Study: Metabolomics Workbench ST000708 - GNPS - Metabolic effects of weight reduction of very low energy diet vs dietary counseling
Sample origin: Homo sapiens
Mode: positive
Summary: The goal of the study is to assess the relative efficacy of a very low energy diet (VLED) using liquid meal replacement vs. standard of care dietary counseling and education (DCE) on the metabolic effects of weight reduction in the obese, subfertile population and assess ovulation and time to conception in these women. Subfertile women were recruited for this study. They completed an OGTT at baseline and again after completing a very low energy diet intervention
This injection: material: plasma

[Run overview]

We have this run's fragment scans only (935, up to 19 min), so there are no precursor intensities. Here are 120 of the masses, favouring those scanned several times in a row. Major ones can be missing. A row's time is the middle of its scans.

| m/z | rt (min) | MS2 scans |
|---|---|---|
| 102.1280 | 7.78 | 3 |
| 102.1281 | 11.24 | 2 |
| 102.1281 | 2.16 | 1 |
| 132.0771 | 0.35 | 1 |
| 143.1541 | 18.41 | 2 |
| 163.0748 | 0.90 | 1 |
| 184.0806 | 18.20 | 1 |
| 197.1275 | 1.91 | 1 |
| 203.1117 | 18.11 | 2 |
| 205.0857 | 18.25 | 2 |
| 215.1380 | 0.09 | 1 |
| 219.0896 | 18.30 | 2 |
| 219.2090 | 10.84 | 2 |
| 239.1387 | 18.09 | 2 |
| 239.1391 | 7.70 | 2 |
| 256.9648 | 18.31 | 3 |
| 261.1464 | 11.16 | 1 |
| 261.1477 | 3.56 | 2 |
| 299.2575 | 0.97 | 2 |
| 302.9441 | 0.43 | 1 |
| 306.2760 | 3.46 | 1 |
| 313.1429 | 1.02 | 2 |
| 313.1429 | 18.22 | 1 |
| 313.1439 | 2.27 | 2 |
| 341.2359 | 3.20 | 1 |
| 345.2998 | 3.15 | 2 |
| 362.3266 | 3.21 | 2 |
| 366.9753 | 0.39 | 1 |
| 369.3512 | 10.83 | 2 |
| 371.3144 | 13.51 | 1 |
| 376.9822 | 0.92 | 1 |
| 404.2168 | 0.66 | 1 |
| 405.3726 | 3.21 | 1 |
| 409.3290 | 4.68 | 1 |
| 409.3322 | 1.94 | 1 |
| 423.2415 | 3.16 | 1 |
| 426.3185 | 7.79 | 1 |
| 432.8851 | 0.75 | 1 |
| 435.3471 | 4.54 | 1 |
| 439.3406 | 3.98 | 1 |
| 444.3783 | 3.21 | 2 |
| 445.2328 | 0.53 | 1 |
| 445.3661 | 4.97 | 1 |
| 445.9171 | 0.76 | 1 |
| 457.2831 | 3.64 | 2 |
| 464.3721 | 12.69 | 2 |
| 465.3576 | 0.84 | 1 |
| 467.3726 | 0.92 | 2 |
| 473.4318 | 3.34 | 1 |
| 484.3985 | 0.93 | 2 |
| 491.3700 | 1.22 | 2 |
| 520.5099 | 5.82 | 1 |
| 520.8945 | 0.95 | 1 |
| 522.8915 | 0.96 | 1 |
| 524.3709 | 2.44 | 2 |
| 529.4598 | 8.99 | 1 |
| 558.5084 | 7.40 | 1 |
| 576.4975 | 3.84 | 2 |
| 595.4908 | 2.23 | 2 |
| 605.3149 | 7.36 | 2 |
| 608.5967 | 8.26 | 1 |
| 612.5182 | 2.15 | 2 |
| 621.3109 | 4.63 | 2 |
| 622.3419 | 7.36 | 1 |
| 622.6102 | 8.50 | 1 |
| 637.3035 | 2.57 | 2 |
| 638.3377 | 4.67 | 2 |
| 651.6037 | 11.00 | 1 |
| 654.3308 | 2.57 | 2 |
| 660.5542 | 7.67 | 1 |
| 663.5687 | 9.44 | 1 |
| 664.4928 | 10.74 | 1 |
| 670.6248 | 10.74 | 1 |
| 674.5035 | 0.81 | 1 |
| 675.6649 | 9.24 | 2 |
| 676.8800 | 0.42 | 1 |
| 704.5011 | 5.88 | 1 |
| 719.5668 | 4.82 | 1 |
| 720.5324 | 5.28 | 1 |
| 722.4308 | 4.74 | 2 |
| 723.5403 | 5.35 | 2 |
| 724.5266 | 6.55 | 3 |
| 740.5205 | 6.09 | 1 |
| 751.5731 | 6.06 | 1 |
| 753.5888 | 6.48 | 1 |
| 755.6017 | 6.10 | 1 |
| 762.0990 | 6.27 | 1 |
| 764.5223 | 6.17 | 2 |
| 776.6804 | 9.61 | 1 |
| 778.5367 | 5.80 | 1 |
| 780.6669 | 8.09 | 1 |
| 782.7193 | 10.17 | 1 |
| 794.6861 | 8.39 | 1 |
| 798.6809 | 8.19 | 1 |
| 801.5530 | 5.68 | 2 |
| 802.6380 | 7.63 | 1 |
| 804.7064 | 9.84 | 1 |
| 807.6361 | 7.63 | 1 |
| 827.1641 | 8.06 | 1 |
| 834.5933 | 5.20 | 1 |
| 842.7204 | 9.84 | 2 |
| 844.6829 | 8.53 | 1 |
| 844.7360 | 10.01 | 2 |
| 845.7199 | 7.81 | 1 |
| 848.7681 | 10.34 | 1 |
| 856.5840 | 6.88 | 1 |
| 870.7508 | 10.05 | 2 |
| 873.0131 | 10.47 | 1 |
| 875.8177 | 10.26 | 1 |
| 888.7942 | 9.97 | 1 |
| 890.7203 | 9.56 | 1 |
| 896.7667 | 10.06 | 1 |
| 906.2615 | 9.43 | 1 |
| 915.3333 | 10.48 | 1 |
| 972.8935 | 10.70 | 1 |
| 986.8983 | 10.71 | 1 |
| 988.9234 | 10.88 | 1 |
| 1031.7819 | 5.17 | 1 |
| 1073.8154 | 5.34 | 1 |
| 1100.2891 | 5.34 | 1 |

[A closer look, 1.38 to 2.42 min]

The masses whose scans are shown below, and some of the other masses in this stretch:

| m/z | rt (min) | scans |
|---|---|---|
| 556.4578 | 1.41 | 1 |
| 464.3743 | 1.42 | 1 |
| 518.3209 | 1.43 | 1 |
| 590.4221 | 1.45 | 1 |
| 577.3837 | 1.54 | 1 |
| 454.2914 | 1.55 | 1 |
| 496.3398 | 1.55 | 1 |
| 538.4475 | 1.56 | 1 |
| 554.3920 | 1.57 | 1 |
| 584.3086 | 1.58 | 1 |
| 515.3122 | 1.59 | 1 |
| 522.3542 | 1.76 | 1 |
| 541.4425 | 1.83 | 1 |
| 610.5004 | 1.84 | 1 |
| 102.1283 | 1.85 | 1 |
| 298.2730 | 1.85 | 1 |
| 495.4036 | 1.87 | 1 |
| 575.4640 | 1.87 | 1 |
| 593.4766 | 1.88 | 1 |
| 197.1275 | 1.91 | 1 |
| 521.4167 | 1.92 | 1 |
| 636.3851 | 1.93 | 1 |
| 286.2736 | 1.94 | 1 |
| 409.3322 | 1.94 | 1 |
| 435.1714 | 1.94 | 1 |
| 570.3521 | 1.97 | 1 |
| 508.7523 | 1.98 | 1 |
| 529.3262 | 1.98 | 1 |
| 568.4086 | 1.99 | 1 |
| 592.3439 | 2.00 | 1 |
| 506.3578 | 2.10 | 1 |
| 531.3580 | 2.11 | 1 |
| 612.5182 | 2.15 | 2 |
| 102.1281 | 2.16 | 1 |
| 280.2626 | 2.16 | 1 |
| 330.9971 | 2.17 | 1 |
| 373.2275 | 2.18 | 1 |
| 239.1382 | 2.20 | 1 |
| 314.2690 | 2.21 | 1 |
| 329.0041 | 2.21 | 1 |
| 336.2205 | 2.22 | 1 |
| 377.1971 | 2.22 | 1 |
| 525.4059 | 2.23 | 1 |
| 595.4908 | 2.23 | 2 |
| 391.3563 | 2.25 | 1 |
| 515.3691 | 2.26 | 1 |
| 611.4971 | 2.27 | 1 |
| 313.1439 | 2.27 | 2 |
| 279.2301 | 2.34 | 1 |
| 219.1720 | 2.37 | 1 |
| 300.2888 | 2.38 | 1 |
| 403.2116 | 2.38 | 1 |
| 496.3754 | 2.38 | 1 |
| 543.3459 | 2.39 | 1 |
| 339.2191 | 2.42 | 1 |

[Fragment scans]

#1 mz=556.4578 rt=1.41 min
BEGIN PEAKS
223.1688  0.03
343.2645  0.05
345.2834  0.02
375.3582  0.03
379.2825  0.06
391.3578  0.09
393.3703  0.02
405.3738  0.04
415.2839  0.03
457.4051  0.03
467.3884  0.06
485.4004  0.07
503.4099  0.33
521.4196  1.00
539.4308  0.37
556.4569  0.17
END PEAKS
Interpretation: Losses from the precursor: NH3 to 539.4308, H2O + NH3 to 521.4196. Formula: undetermined. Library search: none.

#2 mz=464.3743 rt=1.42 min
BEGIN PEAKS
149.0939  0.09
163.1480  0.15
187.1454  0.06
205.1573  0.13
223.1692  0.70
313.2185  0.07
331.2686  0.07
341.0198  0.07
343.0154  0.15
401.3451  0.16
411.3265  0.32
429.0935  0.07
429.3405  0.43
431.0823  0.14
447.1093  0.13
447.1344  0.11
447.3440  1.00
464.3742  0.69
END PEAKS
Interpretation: Tentative composition C28H50NO4+. A better scan would help confirm this.
Peak formulas, by exact mass:
- m/z 163.1480 C12H19+
- m/z 223.1692 C14H23O2+
- m/z 411.3265 C28H43O2+ (loss of 2 H2O + NH3)
- m/z 447.3440 C28H47O4+ (loss of NH3)
- m/z 464.3742 C28H50NO4+ precursor

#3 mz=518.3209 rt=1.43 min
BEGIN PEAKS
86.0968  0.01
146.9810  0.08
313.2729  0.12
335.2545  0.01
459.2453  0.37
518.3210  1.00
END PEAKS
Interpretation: Tentatively the lipid LPC 16:0 (C24H50NO7P, [M+Na]+).
Peak formulas, by exact mass:
- m/z 146.9810 C2H5NaO4P+
- m/z 313.2729 C19H37O3+
- m/z 459.2453 C21H41NaO7P+ (loss of C3H9N)
- m/z 518.3210 C24H50NNaO7P+ precursor

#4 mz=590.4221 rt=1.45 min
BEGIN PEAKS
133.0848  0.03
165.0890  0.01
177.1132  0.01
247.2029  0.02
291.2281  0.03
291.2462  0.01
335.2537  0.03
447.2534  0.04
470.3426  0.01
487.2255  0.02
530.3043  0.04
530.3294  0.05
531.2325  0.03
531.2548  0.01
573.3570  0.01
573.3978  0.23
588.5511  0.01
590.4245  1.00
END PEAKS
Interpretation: Tentative composition C31H60NO9+. A better scan would help confirm this.

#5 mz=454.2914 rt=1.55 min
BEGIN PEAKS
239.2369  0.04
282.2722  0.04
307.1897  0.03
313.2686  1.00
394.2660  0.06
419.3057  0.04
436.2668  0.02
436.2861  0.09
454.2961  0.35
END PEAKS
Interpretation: Tentative composition C21H45NO7P+. A better scan would help confirm this.

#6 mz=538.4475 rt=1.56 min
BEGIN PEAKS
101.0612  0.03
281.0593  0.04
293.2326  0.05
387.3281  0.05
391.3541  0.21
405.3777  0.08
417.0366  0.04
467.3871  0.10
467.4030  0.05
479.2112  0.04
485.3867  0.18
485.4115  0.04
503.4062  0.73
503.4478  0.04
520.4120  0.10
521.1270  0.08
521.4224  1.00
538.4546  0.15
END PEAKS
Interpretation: C32H60NO5+; most likely C32H56O5 as [M+NH4]+. No structure assigned.
Peak formulas, by exact mass:
- m/z 293.2326 C15H33O5+
- m/z 467.3871 C32H51O2+
- m/z 503.4062 C32H55O4+ (loss of H2O + NH3)
- m/z 521.4224 C32H57O5+ (loss of NH3)

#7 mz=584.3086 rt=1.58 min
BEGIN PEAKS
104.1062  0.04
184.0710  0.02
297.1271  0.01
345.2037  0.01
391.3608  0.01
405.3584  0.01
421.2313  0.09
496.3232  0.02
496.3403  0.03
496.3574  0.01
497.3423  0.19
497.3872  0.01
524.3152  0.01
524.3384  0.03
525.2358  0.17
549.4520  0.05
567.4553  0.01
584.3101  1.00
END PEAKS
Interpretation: Losses from the precursor: C3H9N to 525.2358. Small ions: 104.1062 C5H14NO+. Formula: undetermined. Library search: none.

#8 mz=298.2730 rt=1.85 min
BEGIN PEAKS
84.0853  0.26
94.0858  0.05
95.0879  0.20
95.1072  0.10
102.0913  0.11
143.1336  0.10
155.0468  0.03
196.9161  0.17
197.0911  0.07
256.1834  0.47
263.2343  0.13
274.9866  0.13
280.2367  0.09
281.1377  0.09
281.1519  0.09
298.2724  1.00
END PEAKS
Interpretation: Tentative composition C18H36NO2+.

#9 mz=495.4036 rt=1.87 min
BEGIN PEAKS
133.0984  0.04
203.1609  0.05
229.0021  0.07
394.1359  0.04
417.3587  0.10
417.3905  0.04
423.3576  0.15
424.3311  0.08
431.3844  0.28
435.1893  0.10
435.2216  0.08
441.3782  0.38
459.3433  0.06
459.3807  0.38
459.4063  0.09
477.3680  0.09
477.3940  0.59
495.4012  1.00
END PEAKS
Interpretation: C30H55O5+; most likely C30H54O5 as [M+H]+. No structure assigned.

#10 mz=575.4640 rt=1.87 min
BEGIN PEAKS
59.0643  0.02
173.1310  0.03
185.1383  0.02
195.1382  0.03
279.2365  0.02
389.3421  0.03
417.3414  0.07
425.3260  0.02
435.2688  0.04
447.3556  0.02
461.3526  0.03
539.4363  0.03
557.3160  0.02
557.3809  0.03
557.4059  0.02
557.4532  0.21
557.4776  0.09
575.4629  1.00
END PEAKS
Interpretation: Tentative composition C36H63O5+. A better scan would help confirm this.

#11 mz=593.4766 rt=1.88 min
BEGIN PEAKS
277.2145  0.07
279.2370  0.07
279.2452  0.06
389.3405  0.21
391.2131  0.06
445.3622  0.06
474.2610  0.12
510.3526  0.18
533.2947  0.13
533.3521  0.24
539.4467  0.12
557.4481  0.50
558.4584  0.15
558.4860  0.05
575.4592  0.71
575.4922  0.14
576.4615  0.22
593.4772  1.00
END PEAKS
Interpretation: The ion is C36H65O6+. A better scan would help confirm this.

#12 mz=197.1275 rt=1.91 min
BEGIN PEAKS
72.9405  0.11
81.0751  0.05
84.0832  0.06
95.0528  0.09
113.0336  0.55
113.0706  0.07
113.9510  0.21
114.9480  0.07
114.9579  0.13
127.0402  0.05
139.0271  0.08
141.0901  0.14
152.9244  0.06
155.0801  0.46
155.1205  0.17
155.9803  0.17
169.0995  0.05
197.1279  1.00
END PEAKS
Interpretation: Tentative composition C10H17N2O2+.

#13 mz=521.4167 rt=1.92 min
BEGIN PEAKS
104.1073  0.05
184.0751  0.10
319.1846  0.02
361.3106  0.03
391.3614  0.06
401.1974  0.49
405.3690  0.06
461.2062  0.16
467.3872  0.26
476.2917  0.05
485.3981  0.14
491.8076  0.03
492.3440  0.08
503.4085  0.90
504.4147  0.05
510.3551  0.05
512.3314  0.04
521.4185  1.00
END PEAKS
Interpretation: Tentative composition C32H57O5+.
Structure candidates for C32H56O5 [M+H]+, most likely first:
- CCCCCCCCOC(=O)CCC(C)C1CCC2C3C(O)CC4CC(O)CCC4(C)C3CC(O)C12C 38%
- CC(C)CCCCCOC(=O)CCC(C)C1CCC2C3C(O)CC4CC(O)CCC4(C)C3CC(O)C12C 4%
- none of these 58%
Peak formulas, by exact mass:
- m/z 467.3872 C32H51O2+ (loss of 3 H2O)
- m/z 485.3981 C32H53O3+ (loss of 2 H2O)
- m/z 503.4085 C32H55O4+ (loss of H2O)
- m/z 521.4185 C32H57O5+ precursor

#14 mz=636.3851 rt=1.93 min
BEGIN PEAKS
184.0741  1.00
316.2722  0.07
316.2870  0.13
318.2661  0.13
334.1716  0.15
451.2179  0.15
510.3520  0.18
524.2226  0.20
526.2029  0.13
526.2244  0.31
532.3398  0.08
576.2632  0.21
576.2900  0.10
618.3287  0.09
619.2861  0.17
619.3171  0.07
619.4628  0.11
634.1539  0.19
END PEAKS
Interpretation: Tentative composition C31H59NO10P+.
Peak formulas, by exact mass:
- m/z 184.0741 C5H15NO4P+
- m/z 510.3520 C29H50O7+•
- m/z 532.3398 C27H51NO7P+ (loss of C4H8O3)

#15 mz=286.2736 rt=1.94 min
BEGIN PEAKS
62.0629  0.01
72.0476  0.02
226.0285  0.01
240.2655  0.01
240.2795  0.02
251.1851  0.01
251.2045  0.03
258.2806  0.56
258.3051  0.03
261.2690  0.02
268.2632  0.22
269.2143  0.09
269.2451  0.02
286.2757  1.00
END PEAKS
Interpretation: Tentative composition C17H36NO2+. The call may need more than this one scan.
Structure candidates for C17H35NO2 [M+H]+, most likely first:
- Pentadecanoyl Ethanolamide, CCCCCCCCCCCCCCC(=O)NCCO 10%
- N-(2-hydroxypropyl)tetradecanamide, CCCCCCCCCCCCCC(=O)NCC(C)O 3%
- none of these 87%
Peak formulas, by exact mass:
- m/z 258.2806 C16H36NO+ (loss of CO)
- m/z 268.2632 C17H34NO+ (loss of H2O)
- m/z 286.2757 C17H36NO2+ precursor

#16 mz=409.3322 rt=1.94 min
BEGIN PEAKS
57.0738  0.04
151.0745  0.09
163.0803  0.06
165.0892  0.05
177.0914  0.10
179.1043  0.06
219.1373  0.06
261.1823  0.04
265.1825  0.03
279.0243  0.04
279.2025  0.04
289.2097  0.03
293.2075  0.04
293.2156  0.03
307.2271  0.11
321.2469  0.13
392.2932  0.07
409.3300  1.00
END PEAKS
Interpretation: Tentative composition C25H45O4+. A better scan would help confirm this.

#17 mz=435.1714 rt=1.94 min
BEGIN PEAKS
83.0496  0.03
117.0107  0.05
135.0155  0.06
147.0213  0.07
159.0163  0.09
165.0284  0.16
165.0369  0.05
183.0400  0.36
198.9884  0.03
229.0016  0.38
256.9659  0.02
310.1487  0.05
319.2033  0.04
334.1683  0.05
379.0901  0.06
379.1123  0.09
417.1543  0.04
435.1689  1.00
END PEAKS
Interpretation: Tentative composition C19H33O7P2+. A better scan would help confirm this.

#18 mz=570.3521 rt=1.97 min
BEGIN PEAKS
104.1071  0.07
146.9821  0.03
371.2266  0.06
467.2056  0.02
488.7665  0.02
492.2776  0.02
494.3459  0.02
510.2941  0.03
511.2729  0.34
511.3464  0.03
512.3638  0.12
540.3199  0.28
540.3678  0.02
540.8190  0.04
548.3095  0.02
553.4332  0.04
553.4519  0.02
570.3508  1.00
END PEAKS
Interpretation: The ion is C28H54NNaO7P+. A better scan would help confirm this.

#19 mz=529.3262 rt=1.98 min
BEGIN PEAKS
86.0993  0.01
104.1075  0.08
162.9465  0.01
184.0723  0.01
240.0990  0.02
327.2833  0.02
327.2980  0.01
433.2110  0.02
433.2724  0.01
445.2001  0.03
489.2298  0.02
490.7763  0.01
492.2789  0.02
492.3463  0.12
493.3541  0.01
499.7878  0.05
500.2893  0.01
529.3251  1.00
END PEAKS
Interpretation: Tentative composition C26H51NaO7P+. Another ion of the same compound would help confirm this.

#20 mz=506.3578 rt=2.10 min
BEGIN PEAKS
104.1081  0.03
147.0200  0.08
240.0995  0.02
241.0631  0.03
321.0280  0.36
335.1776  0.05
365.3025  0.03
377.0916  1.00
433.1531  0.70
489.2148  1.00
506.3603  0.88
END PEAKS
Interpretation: Tentative composition C26H53NO6P+. Much of the strong signal is not assigned to this ion.

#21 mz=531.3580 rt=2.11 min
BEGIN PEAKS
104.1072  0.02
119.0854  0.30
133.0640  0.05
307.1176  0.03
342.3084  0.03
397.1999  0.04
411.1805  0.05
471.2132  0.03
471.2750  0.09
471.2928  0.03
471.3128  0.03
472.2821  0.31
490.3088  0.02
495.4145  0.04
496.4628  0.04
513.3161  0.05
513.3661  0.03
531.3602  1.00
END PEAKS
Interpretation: Small ions: 119.0854 C9H11+, 104.1072 C5H14NO+. Formula: undetermined. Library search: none.

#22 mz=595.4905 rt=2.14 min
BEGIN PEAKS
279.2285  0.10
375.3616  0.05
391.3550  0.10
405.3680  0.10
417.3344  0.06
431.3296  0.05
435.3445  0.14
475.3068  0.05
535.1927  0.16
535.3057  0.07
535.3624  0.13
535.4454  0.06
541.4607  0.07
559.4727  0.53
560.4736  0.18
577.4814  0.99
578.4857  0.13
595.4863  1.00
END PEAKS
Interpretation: Losses from the precursor: H2O to 577.4814, 2 H2O to 559.4727. Formula: undetermined. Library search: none.

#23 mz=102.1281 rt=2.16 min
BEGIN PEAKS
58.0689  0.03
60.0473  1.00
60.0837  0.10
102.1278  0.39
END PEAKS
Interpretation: Tentative composition C6H16N+. Much of the strong signal is not assigned to this ion.

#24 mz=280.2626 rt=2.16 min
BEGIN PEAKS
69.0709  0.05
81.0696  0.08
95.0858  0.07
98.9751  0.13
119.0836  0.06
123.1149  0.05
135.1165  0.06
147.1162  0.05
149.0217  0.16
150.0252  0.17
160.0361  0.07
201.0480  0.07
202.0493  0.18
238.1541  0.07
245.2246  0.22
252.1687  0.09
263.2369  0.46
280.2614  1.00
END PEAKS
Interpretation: The ion is C18H34NO+.

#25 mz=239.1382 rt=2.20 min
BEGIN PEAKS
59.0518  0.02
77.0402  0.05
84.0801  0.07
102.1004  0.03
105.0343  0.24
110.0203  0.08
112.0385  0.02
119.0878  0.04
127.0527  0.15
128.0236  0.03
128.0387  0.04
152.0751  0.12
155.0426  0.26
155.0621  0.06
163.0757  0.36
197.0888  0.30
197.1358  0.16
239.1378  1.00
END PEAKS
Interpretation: Small ions: 112.0385 C5H6NO2+, 84.0801 C5H10N+. Formula: undetermined. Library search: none.

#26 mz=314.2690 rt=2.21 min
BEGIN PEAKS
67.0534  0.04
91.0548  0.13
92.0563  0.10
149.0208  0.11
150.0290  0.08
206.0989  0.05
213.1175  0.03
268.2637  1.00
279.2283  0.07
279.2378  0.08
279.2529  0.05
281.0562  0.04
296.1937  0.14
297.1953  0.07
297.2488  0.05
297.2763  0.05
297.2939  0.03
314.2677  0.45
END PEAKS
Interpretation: Losses from the precursor: CH2O2 to 268.2637. Tentative formulas, best first: C18H36NO3+, score 0.63. Top candidate: [M+H]+ of C18H35NO3. If C18H36NO3+: assigned product ions: 268.2637 C17H34NO+, 91.0548 C7H7+. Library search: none.

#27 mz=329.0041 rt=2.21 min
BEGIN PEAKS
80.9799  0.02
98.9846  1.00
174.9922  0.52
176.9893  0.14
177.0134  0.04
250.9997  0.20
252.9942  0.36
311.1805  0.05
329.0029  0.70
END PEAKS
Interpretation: Tentative composition C9H19Cl3O4P+. The selected precursor is its M+2 isotope peak.

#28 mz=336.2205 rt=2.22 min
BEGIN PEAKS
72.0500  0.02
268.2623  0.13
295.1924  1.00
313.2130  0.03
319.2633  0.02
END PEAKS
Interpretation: Tentative formulas, best first: C16H34NO4S+, score 0.25. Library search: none.

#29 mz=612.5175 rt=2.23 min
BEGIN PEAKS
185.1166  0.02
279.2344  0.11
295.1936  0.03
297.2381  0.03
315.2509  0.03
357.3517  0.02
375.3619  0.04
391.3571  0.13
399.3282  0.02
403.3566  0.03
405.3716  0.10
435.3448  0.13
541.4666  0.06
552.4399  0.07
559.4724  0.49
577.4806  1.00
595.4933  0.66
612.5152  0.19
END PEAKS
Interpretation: C36H70NO6+; most likely C36H66O6 as [M+NH4]+. No structure assigned.
Peak formulas, by exact mass:
- m/z 391.3571 C26H47O2+
- m/z 405.3716 C27H49O2+
- m/z 559.4724 C36H63O4+ (loss of 2 H2O + NH3)
- m/z 577.4806 C36H65O5+ (loss of H2O + NH3)
- m/z 595.4933 C36H67O6+ (loss of NH3)
- m/z 612.5152 C36H70NO6+ precursor

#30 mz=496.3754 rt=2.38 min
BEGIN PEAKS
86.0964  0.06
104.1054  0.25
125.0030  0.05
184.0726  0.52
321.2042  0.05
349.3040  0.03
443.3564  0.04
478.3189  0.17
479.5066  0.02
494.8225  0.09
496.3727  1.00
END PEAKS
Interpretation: Tentative composition C25H55NO6P+. The call may need more than this one scan.
Peak formulas, by exact mass:
- m/z 86.0964 C5H12N+
- m/z 184.0726 C5H15NO4P+
- m/z 496.3727 C25H55NO6P+ precursor

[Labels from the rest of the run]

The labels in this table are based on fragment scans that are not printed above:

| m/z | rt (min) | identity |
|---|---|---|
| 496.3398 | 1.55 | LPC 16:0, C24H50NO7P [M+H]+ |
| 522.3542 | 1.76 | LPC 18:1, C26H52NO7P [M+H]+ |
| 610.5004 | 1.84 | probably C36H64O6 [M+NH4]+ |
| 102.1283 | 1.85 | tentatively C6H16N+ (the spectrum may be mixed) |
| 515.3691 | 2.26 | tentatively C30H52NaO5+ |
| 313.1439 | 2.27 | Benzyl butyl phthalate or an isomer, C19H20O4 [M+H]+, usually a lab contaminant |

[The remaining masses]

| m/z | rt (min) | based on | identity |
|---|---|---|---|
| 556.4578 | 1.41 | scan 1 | not assigned |
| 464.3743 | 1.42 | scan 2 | tentatively C28H50NO4+ |
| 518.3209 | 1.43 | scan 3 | tentatively LPC 16:0, C24H50NO7P [M+Na]+ |
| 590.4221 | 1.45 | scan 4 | tentatively C31H60NO9+ |
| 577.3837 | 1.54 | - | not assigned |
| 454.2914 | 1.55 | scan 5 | tentatively C21H45NO7P+ |
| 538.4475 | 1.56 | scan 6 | probably C32H56O5 [M+NH4]+ |
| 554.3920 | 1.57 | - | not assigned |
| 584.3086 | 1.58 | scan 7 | not assigned |
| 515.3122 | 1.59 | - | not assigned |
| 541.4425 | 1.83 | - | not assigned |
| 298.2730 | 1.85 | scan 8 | tentatively C18H36NO2+ |
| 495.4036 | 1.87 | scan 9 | probably C30H54O5 [M+H]+ |
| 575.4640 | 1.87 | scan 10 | tentatively C36H63O5+ |
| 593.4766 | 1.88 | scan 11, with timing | probably [M+H]+ of the molecule that gives 610.5004 (C36H64O6) |
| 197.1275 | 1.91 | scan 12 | tentatively C10H17N2O2+ |
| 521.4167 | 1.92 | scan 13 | tentatively C32H57O5+ |
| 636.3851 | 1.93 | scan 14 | tentatively C31H59NO10P+ |
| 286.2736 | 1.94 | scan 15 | tentatively C17H36NO2+ |
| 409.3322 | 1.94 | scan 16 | tentatively C25H45O4+ |
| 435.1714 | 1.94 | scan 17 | tentatively C19H33O7P2+ |
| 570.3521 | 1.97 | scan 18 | probably C28H54NNaO7P+ |
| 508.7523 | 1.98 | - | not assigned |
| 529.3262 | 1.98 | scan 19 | tentatively C26H51NaO7P+ |
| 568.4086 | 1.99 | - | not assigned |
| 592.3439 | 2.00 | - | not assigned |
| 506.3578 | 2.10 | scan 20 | tentatively C26H53NO6P+ (the spectrum may be mixed) |
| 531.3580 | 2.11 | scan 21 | not assigned |
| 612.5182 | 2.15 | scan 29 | probably C36H66O6 [M+NH4]+ |
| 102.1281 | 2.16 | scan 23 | tentatively C6H16N+ (the spectrum may be mixed) |
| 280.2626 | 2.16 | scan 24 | probably C18H34NO+ |
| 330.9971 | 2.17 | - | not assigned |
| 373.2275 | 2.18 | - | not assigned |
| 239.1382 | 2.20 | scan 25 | not assigned |
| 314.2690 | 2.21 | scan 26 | not assigned |
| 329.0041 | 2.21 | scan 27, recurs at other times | perhaps an isotope peak of C9H19Cl3O4P+ (perhaps background, or a peak's tail) |
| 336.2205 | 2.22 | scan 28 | not assigned |
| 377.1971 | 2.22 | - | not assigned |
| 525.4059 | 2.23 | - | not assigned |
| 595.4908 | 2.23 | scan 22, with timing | probably [M+H]+ of the molecule that gives 612.5182 (C36H66O6) |
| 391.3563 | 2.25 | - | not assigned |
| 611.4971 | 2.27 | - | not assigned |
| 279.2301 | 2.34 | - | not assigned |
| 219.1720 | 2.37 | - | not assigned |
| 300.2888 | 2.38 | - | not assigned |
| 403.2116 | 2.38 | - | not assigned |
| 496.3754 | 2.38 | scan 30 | tentatively C25H55NO6P+ |
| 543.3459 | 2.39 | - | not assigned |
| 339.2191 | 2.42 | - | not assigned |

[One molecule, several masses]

- At 1.84 min, 2 masses probably come from one molecule, C36H64O6: 610.5004 [M+NH4]+ and 593.4766 [M+H]+.
- At 2.15 min, 2 masses probably come from one molecule, C36H66O6: 612.5182 [M+NH4]+ and 595.4908 [M+H]+.